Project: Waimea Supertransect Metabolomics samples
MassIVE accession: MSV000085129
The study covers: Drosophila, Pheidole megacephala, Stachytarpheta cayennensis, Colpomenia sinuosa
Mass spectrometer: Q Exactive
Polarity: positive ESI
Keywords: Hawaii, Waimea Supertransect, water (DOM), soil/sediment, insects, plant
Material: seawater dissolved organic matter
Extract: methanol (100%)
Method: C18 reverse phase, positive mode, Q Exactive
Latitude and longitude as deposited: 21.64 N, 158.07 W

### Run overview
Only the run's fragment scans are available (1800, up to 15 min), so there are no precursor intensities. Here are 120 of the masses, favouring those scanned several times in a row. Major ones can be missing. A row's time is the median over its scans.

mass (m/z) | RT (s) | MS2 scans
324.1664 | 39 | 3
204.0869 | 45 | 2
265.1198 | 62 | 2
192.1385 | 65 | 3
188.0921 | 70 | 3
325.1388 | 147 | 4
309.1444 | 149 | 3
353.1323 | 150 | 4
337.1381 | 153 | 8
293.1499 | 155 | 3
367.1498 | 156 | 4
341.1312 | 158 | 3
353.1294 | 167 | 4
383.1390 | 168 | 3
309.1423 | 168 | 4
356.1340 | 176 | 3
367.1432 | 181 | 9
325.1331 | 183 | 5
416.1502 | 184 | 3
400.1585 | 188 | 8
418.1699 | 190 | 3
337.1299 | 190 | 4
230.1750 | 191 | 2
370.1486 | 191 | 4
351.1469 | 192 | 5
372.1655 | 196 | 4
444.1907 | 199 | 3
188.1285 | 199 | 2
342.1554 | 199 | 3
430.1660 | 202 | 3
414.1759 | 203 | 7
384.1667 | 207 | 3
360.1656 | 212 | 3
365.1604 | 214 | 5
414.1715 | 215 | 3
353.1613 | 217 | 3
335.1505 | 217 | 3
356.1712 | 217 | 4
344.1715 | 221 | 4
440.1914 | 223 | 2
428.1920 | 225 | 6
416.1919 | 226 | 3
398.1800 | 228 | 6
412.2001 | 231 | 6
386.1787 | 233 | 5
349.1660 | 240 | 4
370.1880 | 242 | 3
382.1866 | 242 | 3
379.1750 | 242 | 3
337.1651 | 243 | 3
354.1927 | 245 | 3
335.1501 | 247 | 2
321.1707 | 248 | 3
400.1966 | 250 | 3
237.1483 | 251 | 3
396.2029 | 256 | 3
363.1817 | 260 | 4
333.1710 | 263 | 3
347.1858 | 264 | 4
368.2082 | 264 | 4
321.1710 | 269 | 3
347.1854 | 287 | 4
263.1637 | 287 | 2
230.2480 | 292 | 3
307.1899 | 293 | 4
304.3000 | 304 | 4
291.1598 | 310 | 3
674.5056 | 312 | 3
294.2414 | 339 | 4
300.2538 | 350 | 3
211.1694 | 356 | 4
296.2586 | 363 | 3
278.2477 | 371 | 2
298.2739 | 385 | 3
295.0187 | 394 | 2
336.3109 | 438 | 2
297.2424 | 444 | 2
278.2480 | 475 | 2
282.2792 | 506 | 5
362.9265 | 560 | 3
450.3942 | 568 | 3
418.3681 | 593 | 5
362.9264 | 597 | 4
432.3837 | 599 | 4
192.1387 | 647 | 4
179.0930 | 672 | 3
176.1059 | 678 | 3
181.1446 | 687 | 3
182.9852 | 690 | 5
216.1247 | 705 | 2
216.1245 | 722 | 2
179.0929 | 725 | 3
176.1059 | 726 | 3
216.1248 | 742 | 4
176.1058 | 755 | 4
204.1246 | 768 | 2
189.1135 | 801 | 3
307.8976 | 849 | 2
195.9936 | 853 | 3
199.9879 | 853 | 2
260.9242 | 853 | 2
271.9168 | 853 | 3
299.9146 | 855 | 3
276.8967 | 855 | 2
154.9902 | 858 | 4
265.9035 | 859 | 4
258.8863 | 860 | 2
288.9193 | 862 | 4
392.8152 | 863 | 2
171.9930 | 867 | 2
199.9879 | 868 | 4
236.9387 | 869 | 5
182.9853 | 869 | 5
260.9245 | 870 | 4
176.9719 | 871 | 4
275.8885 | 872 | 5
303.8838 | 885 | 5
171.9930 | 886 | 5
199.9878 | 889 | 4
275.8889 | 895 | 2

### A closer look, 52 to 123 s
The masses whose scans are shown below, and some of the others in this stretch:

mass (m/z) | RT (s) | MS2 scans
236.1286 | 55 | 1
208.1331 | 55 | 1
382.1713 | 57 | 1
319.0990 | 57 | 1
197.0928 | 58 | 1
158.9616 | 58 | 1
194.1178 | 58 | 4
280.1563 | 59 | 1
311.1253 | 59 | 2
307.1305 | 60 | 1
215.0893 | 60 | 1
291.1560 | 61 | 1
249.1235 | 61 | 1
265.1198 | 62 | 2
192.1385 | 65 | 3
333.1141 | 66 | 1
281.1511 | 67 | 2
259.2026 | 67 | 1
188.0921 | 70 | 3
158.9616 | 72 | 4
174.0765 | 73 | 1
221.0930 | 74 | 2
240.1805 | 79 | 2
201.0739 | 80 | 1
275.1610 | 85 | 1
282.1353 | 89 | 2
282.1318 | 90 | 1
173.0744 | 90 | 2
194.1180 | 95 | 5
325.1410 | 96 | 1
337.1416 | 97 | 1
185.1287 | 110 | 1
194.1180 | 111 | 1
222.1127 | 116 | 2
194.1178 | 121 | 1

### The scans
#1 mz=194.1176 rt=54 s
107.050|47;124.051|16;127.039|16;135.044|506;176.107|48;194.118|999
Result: Composition C11H16NO2+; not identified further.
Assigned peaks:
m/z 107.050 C7H7O+ (C4H9NO lost)
m/z 135.044 C8H7O2+ (C3H9N lost)
m/z 176.107 C11H14NO+ (H2O lost)
m/z 194.118 precursor

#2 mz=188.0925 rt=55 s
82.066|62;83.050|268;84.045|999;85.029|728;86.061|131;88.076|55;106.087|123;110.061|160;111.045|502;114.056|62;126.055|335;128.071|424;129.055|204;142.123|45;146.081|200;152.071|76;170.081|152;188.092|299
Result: Composition C8H14NO4+; not identified further. Likely class: Organooxygen compounds.
Assigned peaks:
m/z 82.066 C5H8N+ (C3H6O4 lost)
m/z 83.050 C5H7O+ (C3H7NO3 lost)
m/z 84.045 C4H6NO+ (C4H8O3 lost)
m/z 85.029 C4H5O2+ (C4H9NO2 lost)
m/z 86.061 C4H8NO+ (C4H6O3 lost)
m/z 88.076 C4H10NO+ (C4H4O3 lost)
m/z 106.087 C4H12NO2+ (C4H2O2 lost)
m/z 110.061 C6H8NO+ (C2H6O3 lost)
m/z 111.045 C6H7O2+ (C2H7NO2 lost)
m/z 114.056 C5H8NO2+ (C3H6O2 lost)
m/z 126.055 C6H8NO2+ (C2H6O2 lost)
m/z 128.071 C6H10NO2+ (C2H4O2 lost)
m/z 129.055 C6H9O3+ (C2H5NO lost)
m/z 146.081 C6H12NO3+ (C2H2O lost)
m/z 152.071 C8H10NO2+ (2 H2O lost)
m/z 170.081 C8H12NO3+ (H2O lost)
m/z 188.092 precursor

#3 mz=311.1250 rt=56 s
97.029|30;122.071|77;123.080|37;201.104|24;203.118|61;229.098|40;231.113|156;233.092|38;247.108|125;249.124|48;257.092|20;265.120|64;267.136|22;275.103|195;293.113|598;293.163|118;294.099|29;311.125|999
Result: C14H19N2O6+; most likely C14H18N2O6 as [M+H]+. No structure assigned.
Possible structures for C14H18N2O6 [M+H]+ (probability):
14% O=C(O)CCCNC1=CC(=O)C(NCCCC(=O)O)=CC1=O
6% O=C(O)CCCCNC=CC1=CC(C(=O)O)=NC(C(=O)O)C1 (in silico)
80% something else
Assigned peaks:
m/z 97.029 C5H5O2+
m/z 203.118 C12H15N2O+ (C2H4O5 lost)
m/z 229.098 C13H13N2O2+
m/z 231.113 C13H15N2O2+ (CH4O4 lost)
m/z 233.092 C12H13N2O3+ (C2H6O3 lost)
m/z 247.108 C13H15N2O3+ (CH2O2 + H2O lost)
m/z 249.124 C13H17N2O3+ (CH2O3 lost)
m/z 265.120 C13H17N2O4+ (CH2O2 lost)
m/z 275.103 C14H15N2O4+ (2 H2O lost)
m/z 293.113 C14H17N2O5+ (H2O lost)
m/z 294.099 C14H16NO6+ (NH3 lost)
m/z 311.125 precursor

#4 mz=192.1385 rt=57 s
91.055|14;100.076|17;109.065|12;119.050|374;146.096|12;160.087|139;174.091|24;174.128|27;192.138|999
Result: Composition C12H18NO+; not identified further. Likely class: Benzene and substituted derivatives.
Assigned peaks:
m/z 100.076 C5H10NO+ (C7H8 lost)
m/z 119.050 C8H7O+ (C4H11N lost)
m/z 174.128 C12H16N+ (H2O lost)
m/z 192.138 precursor

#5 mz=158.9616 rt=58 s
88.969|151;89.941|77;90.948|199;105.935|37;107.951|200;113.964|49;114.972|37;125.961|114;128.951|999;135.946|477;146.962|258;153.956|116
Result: Reads as salt cluster ion.

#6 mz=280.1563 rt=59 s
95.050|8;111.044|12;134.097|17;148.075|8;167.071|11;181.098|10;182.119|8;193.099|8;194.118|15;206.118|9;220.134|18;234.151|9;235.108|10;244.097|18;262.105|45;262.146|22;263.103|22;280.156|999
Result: Losses from the precursor: H2O to 262.146, CH2O2 to 234.151. Small ions: 134.097 C9H12N+, 95.050 C6H7O+. No formula scored well. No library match.

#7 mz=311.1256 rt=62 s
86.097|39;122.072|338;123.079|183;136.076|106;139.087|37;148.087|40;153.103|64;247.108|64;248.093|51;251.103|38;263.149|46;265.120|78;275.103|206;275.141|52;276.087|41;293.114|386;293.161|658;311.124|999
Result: Best ion formula, uncertain: C14H19N2O6+.

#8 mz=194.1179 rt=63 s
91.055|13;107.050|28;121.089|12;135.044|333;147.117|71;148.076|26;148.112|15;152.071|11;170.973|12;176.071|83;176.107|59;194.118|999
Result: C11H16NO2+; most likely C11H15NO2 as [M+H]+. No structure assigned.
Possible structures for C11H15NO2 [M+H]+ (probability):
14% 2-phenyl-2-(propylamino)acetic acid, CCCNC(C(=O)O)c1ccccc1
7% 2-phenyl-2-(trimethylazaniumyl)acetate, C[N+](C)(C)C(C(=O)[O-])c1ccccc1
79% something else
Assigned peaks:
m/z 107.050 C7H7O+ (C4H9NO lost)
m/z 135.044 C8H7O2+ (C3H9N lost)
m/z 148.076 C9H10NO+ (C2H6O lost)
m/z 148.112 C10H14N+ (CH2O2 lost)
m/z 176.107 C11H14NO+ (H2O lost)
m/z 194.118 precursor

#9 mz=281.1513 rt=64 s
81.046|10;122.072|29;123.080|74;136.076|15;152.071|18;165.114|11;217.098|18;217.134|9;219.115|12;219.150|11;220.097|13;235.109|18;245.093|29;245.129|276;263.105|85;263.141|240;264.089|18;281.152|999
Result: Composition C14H21N2O4+; not identified further.
Assigned peaks:
m/z 122.072 C8H10O+•
m/z 136.076 C8H10NO+ (C6H11NO3 lost)
m/z 152.071 C8H10NO2+ (C6H11NO2 lost)
m/z 217.098 C12H13N2O2+
m/z 219.115 C12H15N2O2+ (C2H6O2 lost)
m/z 219.150 C13H19N2O+ (CH2O3 lost)
m/z 220.097 C12H14NO3+ (C2H7NO lost)
m/z 235.109 C12H15N2O3+ (C2H6O lost)
m/z 245.129 C14H17N2O2+ (2 H2O lost)
m/z 263.141 C14H19N2O3+ (H2O lost)
m/z 281.152 precursor

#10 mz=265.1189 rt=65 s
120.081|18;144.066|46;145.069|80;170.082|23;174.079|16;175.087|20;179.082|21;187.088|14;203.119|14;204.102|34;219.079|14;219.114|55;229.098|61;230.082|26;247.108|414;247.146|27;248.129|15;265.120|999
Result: Composition C13H17N2O4+; not identified further.
Assigned peaks:
m/z 120.081 C8H10N+ (C5H7NO4 lost)
m/z 144.066 C6H10NO3+ (C7H7NO lost)
m/z 170.082 C8H12NO3+ (C5H5NO lost)
m/z 175.087 C10H11N2O+ (C3H6O3 lost)
m/z 179.082 C9H11N2O2+ (C4H6O2 lost)
m/z 204.102 C12H14NO2+ (CH3NO2 lost)
m/z 219.114 C12H15N2O2+ (CH2O2 lost)
m/z 229.098 C13H13N2O2+ (2 H2O lost)
m/z 230.082 C13H12NO3+ (H2O + NH3 lost)
m/z 247.108 C13H15N2O3+ (H2O lost)
m/z 265.120 precursor

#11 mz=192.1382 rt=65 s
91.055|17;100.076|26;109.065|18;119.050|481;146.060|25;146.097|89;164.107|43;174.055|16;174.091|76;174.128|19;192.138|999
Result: [M+H]+ of C12H17NO; a weak lead is DEET, CCN(CC)C(=O)c1cccc(C)c1 or something close to it. Likely class: Benzene and substituted derivatives.
Possible structures for C12H17NO [M+H]+ (probability):
40% DEET, CCN(CC)C(=O)c1cccc(C)c1
60% something else
Assigned peaks:
m/z 100.076 C5H10NO+ (C7H8 lost)
m/z 119.050 C8H7O+ (C4H11N lost)
m/z 146.097 C10H12N+ (C2H6O lost)
m/z 164.107 C10H14NO+ (C2H4 lost)
m/z 192.138 precursor

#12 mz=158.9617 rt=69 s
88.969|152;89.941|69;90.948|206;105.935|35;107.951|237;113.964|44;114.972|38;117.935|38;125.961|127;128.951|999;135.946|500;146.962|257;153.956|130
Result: Reads as salt cluster ion.

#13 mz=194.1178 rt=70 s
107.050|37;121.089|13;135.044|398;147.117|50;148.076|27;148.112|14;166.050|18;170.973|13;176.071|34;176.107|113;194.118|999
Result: C11H16NO2+; most likely C11H15NO2 as [M+H]+. No structure assigned.
Possible structures for C11H15NO2 [M+H]+ (probability):
14% 2-phenyl-2-(propylamino)acetic acid, CCCNC(C(=O)O)c1ccccc1
7% 2-phenyl-2-(trimethylazaniumyl)acetate, C[N+](C)(C)C(C(=O)[O-])c1ccccc1
79% something else
Assigned peaks:
m/z 107.050 C7H7O+ (C4H9NO lost)
m/z 135.044 C8H7O2+ (C3H9N lost)
m/z 148.076 C9H10NO+ (C2H6O lost)
m/z 176.107 C11H14NO+ (H2O lost)
m/z 194.118 precursor

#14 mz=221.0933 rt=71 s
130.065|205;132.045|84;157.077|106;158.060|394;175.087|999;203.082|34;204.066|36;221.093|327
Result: [M+H]+ of C11H12N2O3; best candidate, uncertain: Oxindolylalanine, NC(CC1C(=O)Nc2ccccc21)C(=O)O. Likely class: Indoles and derivatives.
Possible structures for C11H12N2O3 [M+H]+ (probability):
64% Oxindolylalanine, NC(CC1C(=O)Nc2ccccc21)C(=O)O
4% O=C(O)C1CC2c3ccccc3NOC2N1
4% 2-(3-amino-2-oxo-3,4-dihydro-1H-quinolin-4-yl)acetic acid, NC1C(=O)Nc2ccccc2C1CC(=O)O
3% O=C(O)C1CC2(O)c3ccccc3NC2N1
25% something else
Assigned peaks:
m/z 130.065 C9H8N+ (C2H5NO3 lost)
m/z 132.045 C8H6NO+ (C3H7NO2 lost)
m/z 157.077 C10H9N2+ (CH2O2 + H2O lost)
m/z 158.060 C10H8NO+ (CH5NO2 lost)
m/z 175.087 C10H11N2O+ (CH2O2 lost)
m/z 221.093 precursor

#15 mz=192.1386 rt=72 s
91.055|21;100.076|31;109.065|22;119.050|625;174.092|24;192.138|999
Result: Composition C12H18NO+; not identified further. Likely class: Benzene and substituted derivatives.
Assigned peaks:
m/z 100.076 C5H10NO+ (C7H8 lost)
m/z 119.050 C8H7O+ (C4H11N lost)
m/z 192.138 precursor

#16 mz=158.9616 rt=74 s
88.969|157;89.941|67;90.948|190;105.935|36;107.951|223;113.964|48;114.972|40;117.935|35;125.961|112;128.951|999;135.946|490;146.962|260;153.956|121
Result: Reads as salt cluster ion.

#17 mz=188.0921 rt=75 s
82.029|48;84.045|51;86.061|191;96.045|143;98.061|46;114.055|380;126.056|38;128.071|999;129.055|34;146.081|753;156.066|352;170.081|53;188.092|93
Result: Composition C8H14NO4+; not identified further. Likely class: Organooxygen compounds.
Assigned peaks:
m/z 82.029 C4H4NO+ (C4H10O3 lost)
m/z 84.045 C4H6NO+ (C4H8O3 lost)
m/z 86.061 C4H8NO+ (C4H6O3 lost)
m/z 96.045 C5H6NO+ (C3H8O3 lost)
m/z 98.061 C5H8NO+ (C3H6O3 lost)
m/z 114.055 C5H8NO2+ (C3H6O2 lost)
m/z 128.071 C6H10NO2+ (C2H4O2 lost)
m/z 146.081 C6H12NO3+ (C2H2O lost)
m/z 156.066 C7H10NO3+ (CH4O lost)
m/z 170.081 C8H12NO3+ (H2O lost)
m/z 188.092 precursor

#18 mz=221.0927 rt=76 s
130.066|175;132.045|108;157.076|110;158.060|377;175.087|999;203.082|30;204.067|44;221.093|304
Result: [M+H]+ of C11H12N2O3; best candidate, uncertain: Oxindolylalanine, NC(CC1C(=O)Nc2ccccc21)C(=O)O. Likely class: Indoles and derivatives.
Possible structures for C11H12N2O3 [M+H]+ (probability):
64% Oxindolylalanine, NC(CC1C(=O)Nc2ccccc21)C(=O)O
4% O=C(O)C1CC2c3ccccc3NOC2N1
4% 2-(3-amino-2-oxo-3,4-dihydro-1H-quinolin-4-yl)acetic acid, NC1C(=O)Nc2ccccc2C1CC(=O)O
3% O=C(O)C1CC2(O)c3ccccc3NC2N1
25% something else
Assigned peaks:
m/z 130.066 C9H8N+ (C2H5NO3 lost)
m/z 132.045 C8H6NO+ (C3H7NO2 lost)
m/z 157.076 C10H9N2+ (CH2O2 + H2O lost)
m/z 158.060 C10H8NO+ (CH5NO2 lost)
m/z 175.087 C10H11N2O+ (CH2O2 lost)
m/z 204.067 C11H10NO3+ (NH3 lost)
m/z 221.093 precursor

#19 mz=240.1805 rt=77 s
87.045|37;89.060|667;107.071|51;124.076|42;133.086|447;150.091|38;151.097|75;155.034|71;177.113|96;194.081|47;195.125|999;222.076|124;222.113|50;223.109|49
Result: C10H26NO5+; most likely C10H22O5 as [M+NH4]+. No structure assigned. Likely class: Organooxygen compounds.
Possible structures for C10H22O5 [M+NH4]+ (probability):
43% 3,6,9,12-Tetraoxatetradecan-1-ol, CCOCCOCCOCCOCCO
57% something else
Assigned peaks:
m/z 89.060 C4H9O2+
m/z 107.071 C4H11O3+ (C6H15NO2 lost)
m/z 151.097 C6H15O4+ (C4H11NO lost)
m/z 177.113 C8H17O4+
m/z 195.125 C8H19O5+ (C2H7N lost)

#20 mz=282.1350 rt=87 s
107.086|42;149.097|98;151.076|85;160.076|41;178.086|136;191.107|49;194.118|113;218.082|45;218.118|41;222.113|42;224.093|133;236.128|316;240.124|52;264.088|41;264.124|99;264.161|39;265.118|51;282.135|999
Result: C14H20NO5+; most likely C14H19NO5 as [M+H]+. No structure assigned.
Possible structures for C14H19NO5 [M+H]+ (probability):
22% CC(=O)C=CC=C(C)C1CNC(C(=O)O)C1CC(=O)O (in silico)
78% something else
Assigned peaks:
m/z 107.086 C8H11+ (C6H9NO5 lost)
m/z 149.097 C10H13O+ (C4H7NO4 lost)
m/z 151.076 C9H11O2+ (C5H9NO3 lost)
m/z 160.076 C10H10NO+ (C4H10O4 lost)
m/z 178.086 C10H12NO2+ (C4H8O3 lost)
m/z 191.107 C12H15O2+ (C2H5NO3 lost)
m/z 194.118 C11H16NO2+ (C3H4O3 lost)
m/z 218.082 C12H12NO3+
m/z 218.118 C13H16NO2+ (CH2O2 + H2O lost)
m/z 222.113 C12H16NO3+ (C2H4O2 lost)
m/z 224.093 C11H14NO4+ (C3H6O lost)
m/z 236.128 C13H18NO3+ (CH2O2 lost)
m/z 240.124 C12H18NO4+ (C2H2O lost)
m/z 264.124 C14H18NO4+ (H2O lost)
m/z 282.135 precursor

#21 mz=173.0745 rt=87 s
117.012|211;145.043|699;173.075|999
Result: C7H13N2OS+; most likely C7H12N2OS as [M+H]+. No structure assigned.
Possible structures for C7H12N2OS [M+H]+ (probability):
13% 3-ethyl-2-ethylimino-1,3-thiazolidin-4-one, CCN=C1SCC(=O)N1CC
9% 1,3-diethyl-2-sulfanylideneimidazolidin-4-one, CCN1CC(=O)N(CC)C1=S
78% something else
Assigned peaks:
m/z 117.012 C3H5N2OS+ (C4H8 lost)
m/z 145.043 C5H9N2OS+ (C2H4 lost)
m/z 173.075 precursor

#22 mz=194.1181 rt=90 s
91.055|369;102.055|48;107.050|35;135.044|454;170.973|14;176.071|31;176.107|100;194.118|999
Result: Composition C11H16NO2+; not identified further.
Assigned peaks:
m/z 91.055 C7H7+ (C4H9NO2 lost)
m/z 102.055 C4H8NO2+ (C7H8 lost)
m/z 107.050 C7H7O+ (C4H9NO lost)
m/z 135.044 C8H7O2+ (C3H9N lost)
m/z 176.107 C11H14NO+ (H2O lost)
m/z 194.118 precursor

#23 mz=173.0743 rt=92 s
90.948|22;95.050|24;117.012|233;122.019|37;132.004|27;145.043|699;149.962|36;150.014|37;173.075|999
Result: C7H13N2OS+; most likely C7H12N2OS as [M+H]+. No structure assigned. A better scan would help confirm this.
Assigned peaks:
m/z 117.012 C3H5N2OS+ (C4H8 lost)
m/z 145.043 C5H9N2OS+ (C2H4 lost)
m/z 173.075 precursor

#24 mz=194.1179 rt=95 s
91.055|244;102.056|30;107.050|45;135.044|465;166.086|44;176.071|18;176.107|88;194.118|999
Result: Composition C11H16NO2+; not identified further.
Assigned peaks:
m/z 91.055 C7H7+ (C4H9NO2 lost)
m/z 102.056 C4H8NO2+ (C7H8 lost)
m/z 107.050 C7H7O+ (C4H9NO lost)
m/z 135.044 C8H7O2+ (C3H9N lost)
m/z 166.086 C9H12NO2+ (C2H4 lost)
m/z 176.107 C11H14NO+ (H2O lost)
m/z 194.118 precursor

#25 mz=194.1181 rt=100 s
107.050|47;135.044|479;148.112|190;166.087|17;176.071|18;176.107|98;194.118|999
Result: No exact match. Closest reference: a known compound, O=C(O)C(NCC(O)CO)c1ccccc1 ([M+H]+ 226.1074), shifted by -31.9898 (-O2). (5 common, 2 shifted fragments) Ion C11H16NO2+, neutral C11H15NO2. The scaffold is a hypothesis.
Assigned peaks:
m/z 107.050 C7H7O+ (C4H9NO lost)
m/z 135.044 C8H7O2+ (C3H9N lost)
m/z 148.112 C10H14N+ (CH2O2 lost)
m/z 176.107 C11H14NO+ (H2O lost)
m/z 194.118 precursor

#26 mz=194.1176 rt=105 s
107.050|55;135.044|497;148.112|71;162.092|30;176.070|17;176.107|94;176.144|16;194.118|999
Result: C11H16NO2+; most likely C11H15NO2 as [M+H]+. No structure assigned.
Possible structures for C11H15NO2 [M+H]+ (probability):
14% 2-phenyl-2-(propylamino)acetic acid, CCCNC(C(=O)O)c1ccccc1
7% 2-phenyl-2-(trimethylazaniumyl)acetate, C[N+](C)(C)C(C(=O)[O-])c1ccccc1
79% something else
Assigned peaks:
m/z 107.050 C7H7O+ (C4H9NO lost)
m/z 135.044 C8H7O2+ (C3H9N lost)
m/z 148.112 C10H14N+ (CH2O2 lost)
m/z 162.092 C10H12NO+ (CH4O lost)
m/z 176.107 C11H14NO+ (H2O lost)
m/z 194.118 precursor

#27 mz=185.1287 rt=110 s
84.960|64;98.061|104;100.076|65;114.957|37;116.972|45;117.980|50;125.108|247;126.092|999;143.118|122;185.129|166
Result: [M+H]+ of C9H16N2O2; best candidate, uncertain: N-[3-(2-oxopyrrolidin-1-yl)propyl]acetamide, CC(=O)NCCCN1CCCC1=O.
Possible structures for C9H16N2O2 [M+H]+ (probability):
65% N-[3-(2-oxopyrrolidin-1-yl)propyl]acetamide, CC(=O)NCCCN1CCCC1=O
35% something else
Assigned peaks:
m/z 98.061 C5H8NO+ (C4H9NO lost)
m/z 100.076 C5H10NO+ (C4H7NO lost)
m/z 125.108 C7H13N2+ (C2H4O2 lost)
m/z 126.092 C7H12NO+ (C2H5NO lost)
m/z 143.118 C7H15N2O+ (C2H2O lost)
m/z 185.129 precursor

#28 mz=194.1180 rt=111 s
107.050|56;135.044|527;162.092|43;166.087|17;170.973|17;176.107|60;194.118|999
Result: C11H16NO2+; most likely C11H15NO2 as [M+H]+. No structure assigned.
Possible structures for C11H15NO2 [M+H]+ (probability):
14% 2-phenyl-2-(propylamino)acetic acid, CCCNC(C(=O)O)c1ccccc1
7% 2-phenyl-2-(trimethylazaniumyl)acetate, C[N+](C)(C)C(C(=O)[O-])c1ccccc1
79% something else
Assigned peaks:
m/z 107.050 C7H7O+ (C4H9NO lost)
m/z 135.044 C8H7O2+ (C3H9N lost)
m/z 162.092 C10H12NO+ (CH4O lost)
m/z 176.107 C11H14NO+ (H2O lost)
m/z 194.118 precursor

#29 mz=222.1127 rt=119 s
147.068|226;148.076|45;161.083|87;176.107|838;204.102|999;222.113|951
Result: C12H16NO3+; most likely C12H15NO3 as [M+H]+. No structure assigned.
Assigned peaks:
m/z 147.068 C9H9NO+•
m/z 148.076 C9H10NO+ (C3H6O2 lost)
m/z 176.107 C11H14NO+ (CH2O2 lost)
m/z 204.102 C12H14NO2+ (H2O lost)
m/z 222.113 precursor

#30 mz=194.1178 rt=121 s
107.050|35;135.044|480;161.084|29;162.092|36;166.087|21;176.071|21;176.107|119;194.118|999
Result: C11H16NO2+; most likely C11H15NO2 as [M+H]+. No structure assigned.
Possible structures for C11H15NO2 [M+H]+ (probability):
14% 2-phenyl-2-(propylamino)acetic acid, CCCNC(C(=O)O)c1ccccc1
7% 2-phenyl-2-(trimethylazaniumyl)acetate, C[N+](C)(C)C(C(=O)[O-])c1ccccc1
79% something else
Assigned peaks:
m/z 107.050 C7H7O+ (C4H9NO lost)
m/z 135.044 C8H7O2+ (C3H9N lost)
m/z 162.092 C10H12NO+ (CH4O lost)
m/z 166.087 C9H12NO2+ (C2H4 lost)
m/z 176.107 C11H14NO+ (H2O lost)
m/z 194.118 precursor

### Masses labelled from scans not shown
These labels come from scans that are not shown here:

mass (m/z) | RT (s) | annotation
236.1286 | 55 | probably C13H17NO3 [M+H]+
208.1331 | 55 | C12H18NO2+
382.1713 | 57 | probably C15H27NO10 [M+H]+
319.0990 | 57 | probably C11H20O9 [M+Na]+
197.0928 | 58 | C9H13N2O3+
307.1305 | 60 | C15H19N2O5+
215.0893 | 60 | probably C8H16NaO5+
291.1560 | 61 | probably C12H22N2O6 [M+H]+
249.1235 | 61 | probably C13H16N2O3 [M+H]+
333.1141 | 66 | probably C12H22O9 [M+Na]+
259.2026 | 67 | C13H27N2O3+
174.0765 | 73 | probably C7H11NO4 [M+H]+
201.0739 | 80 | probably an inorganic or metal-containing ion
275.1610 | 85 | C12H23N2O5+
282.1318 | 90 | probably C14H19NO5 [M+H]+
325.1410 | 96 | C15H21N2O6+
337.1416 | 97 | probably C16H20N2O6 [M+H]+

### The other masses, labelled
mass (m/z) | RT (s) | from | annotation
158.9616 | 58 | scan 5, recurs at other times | probably a salt cluster ion (perhaps background, or a peak's tail)
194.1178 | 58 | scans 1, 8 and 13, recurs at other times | probably C11H15NO2 [M+H]+ (perhaps background, or a peak's tail)
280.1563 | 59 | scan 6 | unknown
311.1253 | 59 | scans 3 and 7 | probably C14H18N2O6 [M+H]+
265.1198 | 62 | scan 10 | C13H17N2O4+
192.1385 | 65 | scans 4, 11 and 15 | tentatively DEET or an isomer, C12H17NO [M+H]+
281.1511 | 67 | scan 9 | C14H21N2O4+
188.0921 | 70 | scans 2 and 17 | C8H14NO4+
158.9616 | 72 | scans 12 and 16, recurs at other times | probably a salt cluster ion (perhaps background, or a peak's tail)
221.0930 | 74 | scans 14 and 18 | tentatively Oxindolylalanine, C11H12N2O3 [M+H]+
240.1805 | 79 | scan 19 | probably C10H22O5 [M+NH4]+
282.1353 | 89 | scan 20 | probably C14H19NO5 [M+H]+
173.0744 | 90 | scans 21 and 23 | probably C7H12N2OS [M+H]+
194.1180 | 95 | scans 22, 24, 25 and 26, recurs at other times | probably C11H15NO2 [M+H]+ (perhaps background, or a peak's tail)
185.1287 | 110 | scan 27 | tentatively N-[3-(2-oxopyrrolidin-1-yl)propyl]acetamide, C9H16N2O2 [M+H]+
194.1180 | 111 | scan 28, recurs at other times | probably C11H15NO2 [M+H]+ (perhaps background, or a peak's tail)
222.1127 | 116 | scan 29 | probably C12H15NO3 [M+H]+
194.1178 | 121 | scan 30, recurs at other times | probably C11H15NO2 [M+H]+ (perhaps background, or a peak's tail)